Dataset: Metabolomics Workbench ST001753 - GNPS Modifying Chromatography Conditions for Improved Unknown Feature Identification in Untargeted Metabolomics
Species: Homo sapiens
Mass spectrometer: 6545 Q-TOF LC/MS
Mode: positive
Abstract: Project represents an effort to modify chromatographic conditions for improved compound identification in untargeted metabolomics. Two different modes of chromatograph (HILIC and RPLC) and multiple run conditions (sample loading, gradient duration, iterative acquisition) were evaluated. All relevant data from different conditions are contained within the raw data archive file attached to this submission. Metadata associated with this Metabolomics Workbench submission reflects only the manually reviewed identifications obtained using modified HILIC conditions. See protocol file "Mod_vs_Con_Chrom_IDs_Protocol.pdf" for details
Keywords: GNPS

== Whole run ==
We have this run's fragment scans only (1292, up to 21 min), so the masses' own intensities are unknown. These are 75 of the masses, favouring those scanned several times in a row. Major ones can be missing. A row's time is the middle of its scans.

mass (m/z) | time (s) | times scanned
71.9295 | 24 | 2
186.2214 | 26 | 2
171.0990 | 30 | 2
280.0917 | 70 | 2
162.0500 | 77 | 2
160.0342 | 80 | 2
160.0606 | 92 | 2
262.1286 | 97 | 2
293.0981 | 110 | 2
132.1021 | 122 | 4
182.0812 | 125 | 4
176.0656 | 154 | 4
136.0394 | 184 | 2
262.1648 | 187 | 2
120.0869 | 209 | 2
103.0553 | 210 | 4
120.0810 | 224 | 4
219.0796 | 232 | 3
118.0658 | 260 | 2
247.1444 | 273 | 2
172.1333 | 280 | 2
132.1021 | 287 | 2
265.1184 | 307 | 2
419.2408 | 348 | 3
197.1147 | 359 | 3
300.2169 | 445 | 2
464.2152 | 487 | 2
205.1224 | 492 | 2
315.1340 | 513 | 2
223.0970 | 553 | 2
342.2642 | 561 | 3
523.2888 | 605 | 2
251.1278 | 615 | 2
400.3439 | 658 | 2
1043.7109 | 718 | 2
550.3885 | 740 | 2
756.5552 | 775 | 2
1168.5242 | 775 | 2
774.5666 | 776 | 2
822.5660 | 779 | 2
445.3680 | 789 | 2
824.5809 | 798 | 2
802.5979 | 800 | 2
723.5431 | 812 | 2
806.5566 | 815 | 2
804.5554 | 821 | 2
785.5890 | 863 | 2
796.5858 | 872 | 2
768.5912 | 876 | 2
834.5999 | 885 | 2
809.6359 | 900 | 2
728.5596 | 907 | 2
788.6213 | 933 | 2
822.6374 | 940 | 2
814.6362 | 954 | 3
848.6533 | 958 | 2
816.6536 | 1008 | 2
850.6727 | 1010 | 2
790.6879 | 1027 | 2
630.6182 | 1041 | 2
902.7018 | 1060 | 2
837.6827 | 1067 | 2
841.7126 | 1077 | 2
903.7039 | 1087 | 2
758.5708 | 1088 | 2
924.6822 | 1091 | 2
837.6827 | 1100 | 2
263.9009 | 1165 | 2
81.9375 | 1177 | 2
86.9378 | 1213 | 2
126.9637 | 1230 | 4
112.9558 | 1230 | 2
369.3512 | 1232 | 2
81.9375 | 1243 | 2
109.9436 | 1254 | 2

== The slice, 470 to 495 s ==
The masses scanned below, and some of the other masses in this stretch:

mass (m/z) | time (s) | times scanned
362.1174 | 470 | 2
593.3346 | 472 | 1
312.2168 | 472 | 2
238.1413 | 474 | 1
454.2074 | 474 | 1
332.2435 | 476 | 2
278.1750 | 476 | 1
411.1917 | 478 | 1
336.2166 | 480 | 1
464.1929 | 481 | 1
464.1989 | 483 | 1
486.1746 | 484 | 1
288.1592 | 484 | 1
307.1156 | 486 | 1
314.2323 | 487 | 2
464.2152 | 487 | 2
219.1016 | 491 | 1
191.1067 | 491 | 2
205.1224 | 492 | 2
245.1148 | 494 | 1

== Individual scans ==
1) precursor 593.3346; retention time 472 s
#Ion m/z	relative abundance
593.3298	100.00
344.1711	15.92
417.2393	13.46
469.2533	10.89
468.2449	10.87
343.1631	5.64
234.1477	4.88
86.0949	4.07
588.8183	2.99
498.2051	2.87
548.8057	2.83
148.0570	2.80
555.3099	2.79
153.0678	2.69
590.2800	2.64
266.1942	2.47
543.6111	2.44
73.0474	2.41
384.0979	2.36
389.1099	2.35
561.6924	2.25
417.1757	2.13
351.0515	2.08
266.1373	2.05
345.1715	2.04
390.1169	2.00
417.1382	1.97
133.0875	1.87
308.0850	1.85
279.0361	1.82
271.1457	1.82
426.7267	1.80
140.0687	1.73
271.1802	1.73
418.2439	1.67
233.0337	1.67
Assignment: Best ion formula, uncertain: C33H45N4O6+. The call may need more than this one scan.

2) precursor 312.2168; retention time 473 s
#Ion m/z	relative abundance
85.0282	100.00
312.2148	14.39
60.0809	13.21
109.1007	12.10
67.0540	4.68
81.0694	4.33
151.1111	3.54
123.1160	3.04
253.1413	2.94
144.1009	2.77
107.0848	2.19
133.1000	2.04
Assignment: Fragments are those of a acylcarnitine. Mass fits CAR 10:2, C17H29NO4, as [M+H]+.
Peaks: 312.2148 = C17H30NO4+ (precursor); 109.1007 = C8H13+; 85.0282 = C4H5O2+; 81.0694 = C6H9+; 67.0540 = C5H7+; 60.0809 = C3H10N+

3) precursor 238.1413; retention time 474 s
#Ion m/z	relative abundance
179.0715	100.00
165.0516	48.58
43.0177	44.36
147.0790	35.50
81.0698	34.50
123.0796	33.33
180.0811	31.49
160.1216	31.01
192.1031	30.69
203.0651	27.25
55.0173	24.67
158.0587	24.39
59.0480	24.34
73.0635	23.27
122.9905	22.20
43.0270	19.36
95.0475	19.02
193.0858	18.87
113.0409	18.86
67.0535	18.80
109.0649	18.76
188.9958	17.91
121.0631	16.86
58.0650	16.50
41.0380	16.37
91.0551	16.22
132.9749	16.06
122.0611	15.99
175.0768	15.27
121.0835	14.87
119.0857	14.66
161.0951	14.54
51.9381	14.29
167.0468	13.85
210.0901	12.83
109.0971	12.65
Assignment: Small ions: 81.0698 C6H9+, 67.0535 C5H7+, 58.0650 C3H8N+, 55.0173 C3H3O+, 43.0177 C2H3O+, 41.0380 C3H5+. Formula: undetermined. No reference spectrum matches.

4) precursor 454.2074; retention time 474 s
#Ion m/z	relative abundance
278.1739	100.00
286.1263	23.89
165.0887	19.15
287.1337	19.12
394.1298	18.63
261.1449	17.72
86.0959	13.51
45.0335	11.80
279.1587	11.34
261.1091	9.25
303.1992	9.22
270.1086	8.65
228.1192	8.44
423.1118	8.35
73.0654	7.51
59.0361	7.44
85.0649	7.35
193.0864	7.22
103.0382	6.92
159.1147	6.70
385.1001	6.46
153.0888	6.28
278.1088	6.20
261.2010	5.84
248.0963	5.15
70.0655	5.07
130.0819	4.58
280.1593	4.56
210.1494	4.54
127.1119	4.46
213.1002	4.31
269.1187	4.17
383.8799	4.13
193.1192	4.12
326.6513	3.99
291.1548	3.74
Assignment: Neutral losses: C6H8O6 to 278.1739. Small ions: 103.0382 C4H7O3+, 86.0959 C5H12N+, 85.0649 C5H9O+, 73.0654 C4H9O+, 70.0655 C4H8N+, 45.0335 C2H5O+. Formula: undetermined. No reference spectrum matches.

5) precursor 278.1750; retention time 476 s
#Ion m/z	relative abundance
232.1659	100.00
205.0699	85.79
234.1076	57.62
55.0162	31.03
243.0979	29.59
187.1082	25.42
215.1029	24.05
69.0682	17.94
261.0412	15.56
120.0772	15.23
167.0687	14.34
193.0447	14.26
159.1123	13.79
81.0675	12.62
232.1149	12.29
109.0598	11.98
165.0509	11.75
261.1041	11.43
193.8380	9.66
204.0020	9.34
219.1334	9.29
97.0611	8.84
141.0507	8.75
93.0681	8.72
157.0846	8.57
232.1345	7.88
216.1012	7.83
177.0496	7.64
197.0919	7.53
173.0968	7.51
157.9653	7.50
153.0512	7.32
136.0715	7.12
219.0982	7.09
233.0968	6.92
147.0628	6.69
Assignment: Best ion formula, uncertain: C16H24NO3+. Some main peaks are unassigned, so the spectrum may be mixed.

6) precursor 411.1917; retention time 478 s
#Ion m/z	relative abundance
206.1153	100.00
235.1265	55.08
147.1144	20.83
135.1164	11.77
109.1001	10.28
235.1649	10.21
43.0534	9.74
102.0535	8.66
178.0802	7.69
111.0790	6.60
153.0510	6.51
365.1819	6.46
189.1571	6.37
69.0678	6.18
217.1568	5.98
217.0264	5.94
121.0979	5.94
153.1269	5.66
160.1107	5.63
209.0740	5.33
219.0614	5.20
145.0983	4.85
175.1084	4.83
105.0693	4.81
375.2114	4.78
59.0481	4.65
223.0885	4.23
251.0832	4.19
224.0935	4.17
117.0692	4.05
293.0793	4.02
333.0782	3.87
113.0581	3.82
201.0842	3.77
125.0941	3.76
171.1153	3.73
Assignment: Tentatively Quinaprilat, CC(NC(CCc1ccccc1)C(=O)O)C(=O)N1Cc2ccccc2CC1C(=O)O or a related isomer (C23H26N2O5, [M+H]+). (p = 0.58). Class: Carboxylic acids and derivatives.
Peaks: 293.0793 = C18H13O4+; 175.1084 = C7H15N2O3+; 153.1269 = C10H17O+; 153.0510 = C3H9N2O5+; 135.1164 = C10H15+; 121.0979 = C4H13N2O2+; 117.0692 = C9H9+; 109.1001 = C8H13+; 105.0693 = C8H9+; 59.0481 = C3H7O+; 43.0534 = C3H7+

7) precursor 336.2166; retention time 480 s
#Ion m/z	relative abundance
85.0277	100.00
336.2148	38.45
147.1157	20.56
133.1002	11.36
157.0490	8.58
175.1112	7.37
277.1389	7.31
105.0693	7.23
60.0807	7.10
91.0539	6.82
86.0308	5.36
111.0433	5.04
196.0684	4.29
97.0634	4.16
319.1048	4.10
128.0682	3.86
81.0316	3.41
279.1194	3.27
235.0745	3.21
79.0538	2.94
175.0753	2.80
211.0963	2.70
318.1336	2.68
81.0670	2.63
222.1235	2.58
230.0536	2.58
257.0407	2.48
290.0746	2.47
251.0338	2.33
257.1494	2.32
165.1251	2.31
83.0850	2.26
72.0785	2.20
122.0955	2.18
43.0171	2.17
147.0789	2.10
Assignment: Ion formula C19H30NO4+; adduct and structure open. (p = 1.00). Class: Fatty Acyls.
Peaks: 336.2148 = C19H30NO4+ (precursor); 175.1112 = C12H15O+; 157.0490 = C7H9O4+; 147.1157 = C11H15+; 133.1002 = C10H13+; 111.0433 = C6H7O2+; 105.0693 = C8H9+; 91.0539 = C7H7+; 85.0277 = C4H5O2+; 60.0807 = C3H10N+

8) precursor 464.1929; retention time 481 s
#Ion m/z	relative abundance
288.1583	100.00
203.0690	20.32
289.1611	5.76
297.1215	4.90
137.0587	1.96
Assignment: C23H30NO9+; most likely C23H29NO9 as [M+H]+. No structure assigned. (p = 0.96). Class: Organooxygen compounds.
Chance of each structure for C23H29NO9 [M+H]+: 0.20 COc1cc(C=CC=CC(=O)N2CCCCC2)ccc1OC1OC(C(=O)O)C(O)C(O)C1O (in silico); 0.80 something else
Peaks: 288.1583 = C17H22NO3+; 203.0690 = C12H11O3+

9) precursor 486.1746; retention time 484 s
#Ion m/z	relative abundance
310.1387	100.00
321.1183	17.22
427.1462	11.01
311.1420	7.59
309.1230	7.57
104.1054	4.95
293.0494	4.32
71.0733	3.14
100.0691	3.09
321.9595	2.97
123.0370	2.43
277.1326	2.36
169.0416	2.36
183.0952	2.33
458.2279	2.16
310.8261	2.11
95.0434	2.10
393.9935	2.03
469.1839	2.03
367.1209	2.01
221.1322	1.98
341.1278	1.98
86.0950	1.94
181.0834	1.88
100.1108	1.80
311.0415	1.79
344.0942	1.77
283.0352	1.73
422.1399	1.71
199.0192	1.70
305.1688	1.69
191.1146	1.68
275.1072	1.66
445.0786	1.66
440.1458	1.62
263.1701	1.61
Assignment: Elutes with scan 8, and the two masses fit one molecule, C23H29NO9, as [M+H]+ there and [M+Na]+ here. The ion is then C23H29NNaO9+.
Peaks: 321.1183 = C13H21O9+

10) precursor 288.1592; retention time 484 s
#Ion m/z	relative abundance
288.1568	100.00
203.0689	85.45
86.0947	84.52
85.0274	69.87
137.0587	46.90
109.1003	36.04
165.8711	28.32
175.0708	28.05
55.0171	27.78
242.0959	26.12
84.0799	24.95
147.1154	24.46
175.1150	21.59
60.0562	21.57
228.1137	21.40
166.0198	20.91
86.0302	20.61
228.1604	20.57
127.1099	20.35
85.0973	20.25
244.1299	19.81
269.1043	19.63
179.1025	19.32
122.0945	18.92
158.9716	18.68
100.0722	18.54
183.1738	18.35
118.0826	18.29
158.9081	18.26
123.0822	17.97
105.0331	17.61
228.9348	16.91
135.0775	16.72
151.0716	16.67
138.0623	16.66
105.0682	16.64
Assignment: Small ions: 109.1003 C8H13+, 85.0274 C4H5O2+, 84.0799 C5H10N+, 55.0171 C3H3O+. Formula: undetermined. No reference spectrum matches.

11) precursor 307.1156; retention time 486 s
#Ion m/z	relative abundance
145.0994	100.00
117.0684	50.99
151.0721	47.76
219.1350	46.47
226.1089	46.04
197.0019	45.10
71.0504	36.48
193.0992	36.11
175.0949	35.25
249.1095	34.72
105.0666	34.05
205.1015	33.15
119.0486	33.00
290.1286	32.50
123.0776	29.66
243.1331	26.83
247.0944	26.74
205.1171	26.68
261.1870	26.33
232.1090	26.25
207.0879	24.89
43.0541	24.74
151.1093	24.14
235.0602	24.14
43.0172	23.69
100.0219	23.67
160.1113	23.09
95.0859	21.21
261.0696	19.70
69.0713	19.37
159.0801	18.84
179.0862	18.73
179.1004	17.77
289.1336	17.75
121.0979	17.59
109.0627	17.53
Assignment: Best ion formula, uncertain: C14H20NaO6+.

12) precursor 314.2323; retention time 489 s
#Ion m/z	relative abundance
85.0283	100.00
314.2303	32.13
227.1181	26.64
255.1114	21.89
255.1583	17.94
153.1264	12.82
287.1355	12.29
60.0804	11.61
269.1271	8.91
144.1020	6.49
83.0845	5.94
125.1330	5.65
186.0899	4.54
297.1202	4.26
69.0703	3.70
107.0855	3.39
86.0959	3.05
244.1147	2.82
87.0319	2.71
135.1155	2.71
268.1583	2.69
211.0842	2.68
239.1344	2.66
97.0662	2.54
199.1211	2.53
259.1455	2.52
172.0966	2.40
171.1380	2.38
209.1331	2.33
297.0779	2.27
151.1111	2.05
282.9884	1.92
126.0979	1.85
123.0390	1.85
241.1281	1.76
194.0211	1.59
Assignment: Level 3: CAR 10:1 | C17H31NO4 | [M+H]+.
Peaks: 314.2303 = C17H32NO4+ (precursor); 255.1583 = C14H23O4+; 153.1264 = C10H17O+; 144.1020 = C7H14NO2+; 125.1330 = C9H17+; 85.0283 = C4H5O2+; 83.0845 = C6H11+; 60.0804 = C3H10N+

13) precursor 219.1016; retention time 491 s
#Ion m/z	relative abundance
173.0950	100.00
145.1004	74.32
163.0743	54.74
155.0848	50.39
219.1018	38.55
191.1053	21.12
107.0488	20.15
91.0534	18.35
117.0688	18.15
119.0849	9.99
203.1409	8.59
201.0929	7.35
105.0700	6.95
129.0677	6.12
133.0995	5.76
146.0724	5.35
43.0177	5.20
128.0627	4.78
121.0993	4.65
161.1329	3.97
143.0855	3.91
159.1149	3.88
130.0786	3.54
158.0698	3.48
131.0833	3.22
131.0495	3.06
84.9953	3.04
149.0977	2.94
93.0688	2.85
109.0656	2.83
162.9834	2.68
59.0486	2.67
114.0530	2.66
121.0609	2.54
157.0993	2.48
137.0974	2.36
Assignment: Ion formula C13H15O3+; adduct and structure open. (p = 1.00). Class: Phenylpropanoic acids.
Peaks: 219.1018 = C13H15O3+ (precursor); 191.1053 = C12H15O2+; 173.0950 = C12H13O+; 163.0743 = C10H11O2+; 155.0848 = C12H11+; 145.1004 = C11H13+; 119.0849 = C9H11+; 117.0688 = C9H9+; 107.0488 = C7H7O+; 105.0700 = C8H9+; 91.0534 = C7H7+; 43.0177 = C2H3O+

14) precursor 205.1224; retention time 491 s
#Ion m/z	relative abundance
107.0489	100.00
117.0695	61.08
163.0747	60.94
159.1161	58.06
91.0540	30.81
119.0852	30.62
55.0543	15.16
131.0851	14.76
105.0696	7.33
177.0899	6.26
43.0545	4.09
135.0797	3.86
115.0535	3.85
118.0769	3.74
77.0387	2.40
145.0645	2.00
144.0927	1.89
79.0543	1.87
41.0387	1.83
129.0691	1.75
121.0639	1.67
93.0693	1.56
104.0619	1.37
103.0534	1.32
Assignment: Ion formula C13H17O2+; adduct and structure open. (p = 1.00). Class: Phenylpropanoic acids.
Peaks: 177.0899 = C11H13O2+; 163.0747 = C10H11O2+; 159.1161 = C12H15+; 131.0851 = C10H11+; 119.0852 = C9H11+; 117.0695 = C9H9+; 107.0489 = C7H7O+; 105.0696 = C8H9+; 91.0540 = C7H7+; 55.0543 = C4H7+; 43.0545 = C3H7+

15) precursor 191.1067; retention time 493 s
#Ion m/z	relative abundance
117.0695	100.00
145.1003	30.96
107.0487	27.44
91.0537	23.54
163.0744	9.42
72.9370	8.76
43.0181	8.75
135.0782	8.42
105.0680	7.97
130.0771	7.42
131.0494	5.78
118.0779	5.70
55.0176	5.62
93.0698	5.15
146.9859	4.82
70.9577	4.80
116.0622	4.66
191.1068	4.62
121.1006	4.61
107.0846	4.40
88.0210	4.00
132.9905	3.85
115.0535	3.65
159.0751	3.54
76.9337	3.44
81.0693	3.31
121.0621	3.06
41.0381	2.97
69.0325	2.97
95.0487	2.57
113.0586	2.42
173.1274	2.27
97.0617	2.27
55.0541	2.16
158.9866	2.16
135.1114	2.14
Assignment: Ion formula C12H15O2+; adduct and structure open. May be an in-source fragment. (p = 1.00).
Peaks: 191.1068 = C12H15O2+ (precursor); 163.0744 = C10H11O2+; 145.1003 = C11H13+; 131.0494 = C9H7O+; 121.1006 = C9H13+; 117.0695 = C9H9+; 107.0846 = C8H11+; 107.0487 = C7H7O+; 93.0698 = C7H9+; 91.0537 = C7H7+; 55.0176 = C3H3O+; 43.0181 = C2H3O+

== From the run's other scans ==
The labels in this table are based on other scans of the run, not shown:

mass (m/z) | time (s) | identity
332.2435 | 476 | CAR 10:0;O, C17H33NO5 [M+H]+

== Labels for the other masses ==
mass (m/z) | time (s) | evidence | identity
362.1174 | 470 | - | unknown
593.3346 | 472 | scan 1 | tentatively C33H45N4O6+
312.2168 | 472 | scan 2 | CAR 10:2, C17H29NO4 [M+H]+
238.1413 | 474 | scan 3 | unknown
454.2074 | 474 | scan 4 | unknown
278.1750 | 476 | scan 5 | tentatively C16H24NO3+ (the spectrum may be mixed)
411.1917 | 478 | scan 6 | tentatively Quinaprilat or an isomer, C23H26N2O5 [M+H]+
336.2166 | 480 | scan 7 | C19H30NO4+
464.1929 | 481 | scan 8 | probably C23H29NO9 [M+H]+
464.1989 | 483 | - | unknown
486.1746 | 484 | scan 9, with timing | probably [M+Na]+ of the molecule that gives 464.1929 (C23H29NO9)
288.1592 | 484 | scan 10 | unknown
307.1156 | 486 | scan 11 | tentatively C14H20NaO6+
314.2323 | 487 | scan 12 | CAR 10:1, C17H31NO4 [M+H]+
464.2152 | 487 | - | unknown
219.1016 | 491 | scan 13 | C13H15O3+
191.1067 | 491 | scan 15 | C12H15O2+
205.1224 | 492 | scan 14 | C13H17O2+
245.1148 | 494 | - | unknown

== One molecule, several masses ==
- At 481 s, 2 masses probably come from one molecule, C23H29NO9: 464.1929 [M+H]+ and 486.1746 [M+Na]+.